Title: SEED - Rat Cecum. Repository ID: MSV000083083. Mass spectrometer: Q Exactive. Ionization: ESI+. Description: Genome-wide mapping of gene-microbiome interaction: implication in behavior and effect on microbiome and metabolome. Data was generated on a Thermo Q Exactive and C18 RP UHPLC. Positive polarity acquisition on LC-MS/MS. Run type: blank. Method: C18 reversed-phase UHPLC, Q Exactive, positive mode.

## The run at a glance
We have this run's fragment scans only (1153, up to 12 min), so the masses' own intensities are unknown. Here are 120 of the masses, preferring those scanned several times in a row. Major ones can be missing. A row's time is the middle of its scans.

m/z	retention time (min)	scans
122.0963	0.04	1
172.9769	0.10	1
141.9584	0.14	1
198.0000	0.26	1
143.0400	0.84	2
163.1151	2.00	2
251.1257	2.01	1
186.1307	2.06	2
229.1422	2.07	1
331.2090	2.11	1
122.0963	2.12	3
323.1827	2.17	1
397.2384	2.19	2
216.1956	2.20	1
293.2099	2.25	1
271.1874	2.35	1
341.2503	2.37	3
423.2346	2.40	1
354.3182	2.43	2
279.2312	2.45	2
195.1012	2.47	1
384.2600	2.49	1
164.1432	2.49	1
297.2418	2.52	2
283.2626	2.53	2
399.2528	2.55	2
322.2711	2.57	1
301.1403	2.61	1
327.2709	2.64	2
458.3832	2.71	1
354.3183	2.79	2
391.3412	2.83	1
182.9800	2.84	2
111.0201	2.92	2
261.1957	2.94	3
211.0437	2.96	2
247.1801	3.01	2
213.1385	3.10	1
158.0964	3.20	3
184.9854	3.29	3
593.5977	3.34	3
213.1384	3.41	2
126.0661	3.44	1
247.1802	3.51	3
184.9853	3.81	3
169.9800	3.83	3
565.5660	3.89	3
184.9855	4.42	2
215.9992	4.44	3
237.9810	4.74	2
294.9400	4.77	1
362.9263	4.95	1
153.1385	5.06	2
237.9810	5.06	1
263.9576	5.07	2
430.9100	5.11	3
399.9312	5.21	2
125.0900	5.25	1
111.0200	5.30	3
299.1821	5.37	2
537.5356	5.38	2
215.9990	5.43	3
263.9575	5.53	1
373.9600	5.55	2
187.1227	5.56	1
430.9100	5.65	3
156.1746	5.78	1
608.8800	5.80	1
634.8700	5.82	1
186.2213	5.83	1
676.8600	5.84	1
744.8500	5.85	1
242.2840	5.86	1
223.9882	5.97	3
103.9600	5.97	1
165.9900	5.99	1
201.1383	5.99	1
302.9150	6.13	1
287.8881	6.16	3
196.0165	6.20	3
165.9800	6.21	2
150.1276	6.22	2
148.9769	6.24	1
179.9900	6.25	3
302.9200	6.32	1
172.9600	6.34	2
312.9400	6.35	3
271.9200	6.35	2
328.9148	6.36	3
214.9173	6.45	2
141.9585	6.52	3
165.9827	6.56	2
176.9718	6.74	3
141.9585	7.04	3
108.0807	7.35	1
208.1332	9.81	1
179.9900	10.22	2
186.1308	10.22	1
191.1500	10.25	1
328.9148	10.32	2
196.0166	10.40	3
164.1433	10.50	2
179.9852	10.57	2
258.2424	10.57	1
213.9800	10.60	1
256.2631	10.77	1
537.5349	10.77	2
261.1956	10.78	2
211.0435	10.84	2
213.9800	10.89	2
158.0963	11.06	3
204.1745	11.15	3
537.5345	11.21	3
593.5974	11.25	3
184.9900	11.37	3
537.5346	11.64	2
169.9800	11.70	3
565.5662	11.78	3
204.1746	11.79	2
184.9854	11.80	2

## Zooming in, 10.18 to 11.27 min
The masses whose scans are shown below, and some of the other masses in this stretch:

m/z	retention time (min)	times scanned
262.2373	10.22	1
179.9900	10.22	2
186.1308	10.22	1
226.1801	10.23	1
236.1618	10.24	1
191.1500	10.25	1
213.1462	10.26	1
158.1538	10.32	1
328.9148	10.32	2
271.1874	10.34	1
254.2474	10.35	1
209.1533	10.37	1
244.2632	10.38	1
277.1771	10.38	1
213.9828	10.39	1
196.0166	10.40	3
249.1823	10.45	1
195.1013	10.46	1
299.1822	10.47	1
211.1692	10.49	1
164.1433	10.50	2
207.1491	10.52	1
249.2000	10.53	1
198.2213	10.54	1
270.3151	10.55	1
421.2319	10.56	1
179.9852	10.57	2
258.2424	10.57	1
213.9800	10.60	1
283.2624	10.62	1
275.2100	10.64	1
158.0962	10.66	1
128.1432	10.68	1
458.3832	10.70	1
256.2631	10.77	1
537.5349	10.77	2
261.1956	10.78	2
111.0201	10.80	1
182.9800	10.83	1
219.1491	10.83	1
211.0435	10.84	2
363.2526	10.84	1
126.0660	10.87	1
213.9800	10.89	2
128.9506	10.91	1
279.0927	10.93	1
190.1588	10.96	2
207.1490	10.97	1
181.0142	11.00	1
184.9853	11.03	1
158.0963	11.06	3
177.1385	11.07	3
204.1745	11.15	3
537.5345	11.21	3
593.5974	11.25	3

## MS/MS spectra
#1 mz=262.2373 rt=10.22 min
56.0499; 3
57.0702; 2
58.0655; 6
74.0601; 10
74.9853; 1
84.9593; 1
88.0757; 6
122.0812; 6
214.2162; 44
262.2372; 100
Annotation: Ion formula C14H32NO3+; adduct and structure open.
Fragment ions: 56.0499 C3H6N+ | 57.0702 C4H9+ | 58.0655 C3H8N+ | 74.0601 C3H8NO+ | 88.0757 C4H10NO+ | 122.0812 C4H12NO3+ | 214.2162 C13H28NO+ | 262.2372 precursor

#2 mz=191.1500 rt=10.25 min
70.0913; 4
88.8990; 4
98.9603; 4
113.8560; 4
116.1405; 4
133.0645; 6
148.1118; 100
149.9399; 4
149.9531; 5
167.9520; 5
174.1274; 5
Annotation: No annotation.

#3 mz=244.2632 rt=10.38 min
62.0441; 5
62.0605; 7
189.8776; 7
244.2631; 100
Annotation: Ion formula probably C15H34NO+.

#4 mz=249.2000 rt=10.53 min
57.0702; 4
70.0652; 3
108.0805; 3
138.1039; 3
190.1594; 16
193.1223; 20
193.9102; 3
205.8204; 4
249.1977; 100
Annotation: Unassigned.

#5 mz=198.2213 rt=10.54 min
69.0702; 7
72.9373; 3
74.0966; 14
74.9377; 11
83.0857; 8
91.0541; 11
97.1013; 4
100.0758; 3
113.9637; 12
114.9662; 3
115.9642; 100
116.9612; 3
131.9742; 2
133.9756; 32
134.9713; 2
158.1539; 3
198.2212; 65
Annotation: Ion formula probably C13H28N+. Much of the strong signal is not assigned to this ion.

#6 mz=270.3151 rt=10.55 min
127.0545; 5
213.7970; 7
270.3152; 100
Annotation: Ion formula probably C18H40N+. A better scan would help confirm this.

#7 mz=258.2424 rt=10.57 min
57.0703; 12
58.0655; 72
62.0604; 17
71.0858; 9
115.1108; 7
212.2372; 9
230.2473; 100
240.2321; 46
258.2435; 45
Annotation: Ion C15H32NO2+, likely [M+H]+ of C15H31NO2; structure open.
Ranked candidates for C15H31NO2 [M+H]+: CCCCCCCCCCCCN(C=O)CCO (in silico) 20% | other 80%
Fragment ions: 57.0703 C4H9+ | 58.0655 C3H8N+ | 62.0604 C2H8NO+ | 71.0858 C5H11+ | 115.1108 C7H15O+ | 212.2372 C14H30N+ | 230.2473 C14H32NO+ | 240.2321 C15H30NO+ | 258.2435 precursor

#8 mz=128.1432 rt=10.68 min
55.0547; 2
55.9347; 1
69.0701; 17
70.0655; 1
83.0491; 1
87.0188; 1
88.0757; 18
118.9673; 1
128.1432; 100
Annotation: Ion formula C8H18N+; adduct and structure open.
Fragment ions: 55.0547 C4H7+ | 69.0701 C5H9+ | 128.1432 precursor

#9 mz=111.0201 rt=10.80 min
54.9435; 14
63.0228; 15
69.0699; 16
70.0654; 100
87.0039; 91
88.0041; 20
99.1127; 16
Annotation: Unassigned.

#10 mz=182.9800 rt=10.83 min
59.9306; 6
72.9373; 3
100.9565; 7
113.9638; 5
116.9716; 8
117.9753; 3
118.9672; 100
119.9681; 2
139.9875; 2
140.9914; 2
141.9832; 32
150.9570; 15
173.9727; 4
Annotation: Likely inorganic or metal-containing ion.

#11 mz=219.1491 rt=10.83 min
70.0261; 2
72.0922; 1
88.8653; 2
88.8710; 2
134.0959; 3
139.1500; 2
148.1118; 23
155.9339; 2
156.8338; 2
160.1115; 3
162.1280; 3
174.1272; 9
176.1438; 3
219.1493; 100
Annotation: Ion C13H19N2O+, likely [M+H]+ of C13H18N2O; structure open.
Fragment ions: 134.0959 C9H12N+ | 148.1118 C10H14N+ | 160.1115 C11H14N+ | 162.1280 C11H16N+ | 174.1272 C12H16N+ | 176.1438 C12H18N+ | 219.1493 precursor

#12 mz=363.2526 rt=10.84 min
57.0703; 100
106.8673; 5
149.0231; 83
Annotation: [M+H]+ of C22H34O4; probably Diheptyl phthalate, CCCCCCCOC(=O)c1ccccc1C(=O)OCCCCCCC or a near isomer. Likely class: Benzene and substituted derivatives.
Fragment ions: 57.0703 C4H9+ | 149.0231 C8H5O3+

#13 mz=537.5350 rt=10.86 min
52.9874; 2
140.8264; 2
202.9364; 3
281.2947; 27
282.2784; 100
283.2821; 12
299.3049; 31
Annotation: Tentatively N-[2-(hexadecanoylamino)ethyl]hexadecanamide, CCCCCCCCCCCCCCCC(=O)NCCNC(=O)CCCCCCCCCCCCCCC or a related isomer (C34H68N2O2, [M+H]+).
Ranked candidates for C34H68N2O2 [M+H]+: N-[2-(hexadecanoylamino)ethyl]hexadecanamide, CCCCCCCCCCCCCCCC(=O)NCCNC(=O)CCCCCCCCCCCCCCC 40% | other 60%
Fragment ions: 281.2947 C18H37N2+ | 282.2784 C18H36NO+ | 299.3049 C18H39N2O+

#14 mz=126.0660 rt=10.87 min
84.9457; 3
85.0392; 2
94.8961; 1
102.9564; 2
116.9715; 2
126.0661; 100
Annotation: Ion formula probably C5H8N3O+.

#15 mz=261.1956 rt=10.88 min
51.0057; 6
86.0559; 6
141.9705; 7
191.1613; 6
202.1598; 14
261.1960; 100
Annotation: Ion formula probably C16H25N2O+.

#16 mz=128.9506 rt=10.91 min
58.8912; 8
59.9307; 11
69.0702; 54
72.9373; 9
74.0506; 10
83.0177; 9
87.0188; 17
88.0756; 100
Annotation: Unassigned.

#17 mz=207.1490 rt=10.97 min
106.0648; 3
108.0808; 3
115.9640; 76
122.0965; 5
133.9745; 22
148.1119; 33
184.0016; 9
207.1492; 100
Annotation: Ion formula probably C12H19N2O+.

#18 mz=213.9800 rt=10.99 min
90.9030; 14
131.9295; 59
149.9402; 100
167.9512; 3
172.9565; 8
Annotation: Likely inorganic or metal-containing ion.

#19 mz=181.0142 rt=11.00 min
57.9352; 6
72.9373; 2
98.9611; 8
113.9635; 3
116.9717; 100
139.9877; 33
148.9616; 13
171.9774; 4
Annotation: Likely inorganic or metal-containing ion.

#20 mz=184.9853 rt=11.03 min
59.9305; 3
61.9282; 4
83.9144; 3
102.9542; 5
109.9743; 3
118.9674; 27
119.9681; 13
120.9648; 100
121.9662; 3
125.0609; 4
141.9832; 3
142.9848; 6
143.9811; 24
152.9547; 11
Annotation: Likely inorganic or metal-containing ion.

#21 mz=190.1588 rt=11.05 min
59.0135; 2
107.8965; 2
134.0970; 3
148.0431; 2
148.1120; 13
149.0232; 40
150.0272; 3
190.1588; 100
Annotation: Ion formula C13H20N+; adduct and structure open. A better scan would help confirm this.

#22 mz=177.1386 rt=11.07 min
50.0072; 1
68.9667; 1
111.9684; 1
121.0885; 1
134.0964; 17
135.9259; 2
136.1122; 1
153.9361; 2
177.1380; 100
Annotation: Ion C11H17N2+, likely [M+H]+ of C11H16N2; structure open.
Ranked candidates for C11H16N2 [M+H]+: 1-(3-Methylphenyl)piperazine, Cc1cccc(N2CCNCC2)c1 8% | Ortho-Methylphenylpiperazine, Cc1ccccc1N1CCNCC1 8% | 1-(4-methylphenyl)piperazine, Cc1ccc(N2CCNCC2)cc1 5% | other 79%
Fragment ions: 134.0964 C9H12N+ | 136.1122 C9H14N+ | 177.1380 precursor

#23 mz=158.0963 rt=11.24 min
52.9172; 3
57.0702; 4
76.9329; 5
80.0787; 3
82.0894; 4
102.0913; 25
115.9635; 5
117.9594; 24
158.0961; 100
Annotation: Likely inorganic or metal-containing ion. A better scan would help confirm this.

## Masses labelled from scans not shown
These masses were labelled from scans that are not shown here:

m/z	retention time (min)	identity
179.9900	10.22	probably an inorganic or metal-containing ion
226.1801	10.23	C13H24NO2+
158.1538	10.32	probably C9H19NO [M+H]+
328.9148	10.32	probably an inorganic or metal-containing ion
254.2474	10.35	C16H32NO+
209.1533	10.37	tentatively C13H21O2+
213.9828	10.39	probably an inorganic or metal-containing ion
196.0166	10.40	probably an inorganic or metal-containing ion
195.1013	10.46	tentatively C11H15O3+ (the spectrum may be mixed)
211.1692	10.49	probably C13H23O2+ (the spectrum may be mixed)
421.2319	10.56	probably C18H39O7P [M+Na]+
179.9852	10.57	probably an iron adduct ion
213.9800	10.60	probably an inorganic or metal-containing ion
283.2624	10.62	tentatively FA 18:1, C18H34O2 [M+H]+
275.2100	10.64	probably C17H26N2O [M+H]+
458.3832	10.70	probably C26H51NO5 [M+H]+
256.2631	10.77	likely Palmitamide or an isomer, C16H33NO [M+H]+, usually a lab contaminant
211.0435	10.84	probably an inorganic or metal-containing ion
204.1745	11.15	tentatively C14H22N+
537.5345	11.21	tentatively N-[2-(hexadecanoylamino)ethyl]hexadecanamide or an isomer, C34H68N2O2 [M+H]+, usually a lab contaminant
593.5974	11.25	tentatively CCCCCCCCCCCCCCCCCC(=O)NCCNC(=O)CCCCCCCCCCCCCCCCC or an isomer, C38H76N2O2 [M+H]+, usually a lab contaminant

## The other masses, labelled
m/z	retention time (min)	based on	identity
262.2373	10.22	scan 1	C14H32NO3+
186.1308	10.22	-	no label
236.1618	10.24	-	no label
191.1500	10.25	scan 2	no label
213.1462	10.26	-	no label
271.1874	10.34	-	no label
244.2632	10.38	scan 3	tentatively C15H34NO+
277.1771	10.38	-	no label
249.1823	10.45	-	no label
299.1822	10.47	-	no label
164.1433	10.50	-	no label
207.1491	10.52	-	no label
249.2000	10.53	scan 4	no label
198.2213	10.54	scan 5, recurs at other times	tentatively C13H28N+ (the spectrum may be mixed) (perhaps background, or a peak's tail)
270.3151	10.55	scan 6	tentatively C18H40N+
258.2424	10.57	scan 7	probably C15H31NO2 [M+H]+
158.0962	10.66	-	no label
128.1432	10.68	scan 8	C8H18N+
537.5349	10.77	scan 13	tentatively N-[2-(hexadecanoylamino)ethyl]hexadecanamide or an isomer, C34H68N2O2 [M+H]+, usually a lab contaminant
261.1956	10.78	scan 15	tentatively C16H25N2O+
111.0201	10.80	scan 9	no label
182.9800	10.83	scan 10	probably an inorganic or metal-containing ion
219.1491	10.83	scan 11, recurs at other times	probably C13H18N2O [M+H]+ (perhaps background, or a peak's tail)
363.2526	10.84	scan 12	likely Diheptyl phthalate or an isomer, C22H34O4 [M+H]+, usually a lab contaminant
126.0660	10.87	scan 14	tentatively C5H8N3O+
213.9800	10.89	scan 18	probably an inorganic or metal-containing ion
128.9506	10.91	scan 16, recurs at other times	no label (perhaps background, or a peak's tail)
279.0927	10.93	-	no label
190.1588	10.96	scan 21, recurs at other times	probably C13H20N+ (perhaps background, or a peak's tail)
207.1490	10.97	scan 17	tentatively C12H19N2O+
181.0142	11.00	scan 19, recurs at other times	probably an inorganic or metal-containing ion (perhaps background, or a peak's tail)
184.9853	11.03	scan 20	probably an inorganic or metal-containing ion
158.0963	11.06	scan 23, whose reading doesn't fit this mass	no label
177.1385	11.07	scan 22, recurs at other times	probably C11H16N2 [M+H]+ (perhaps background, or a peak's tail)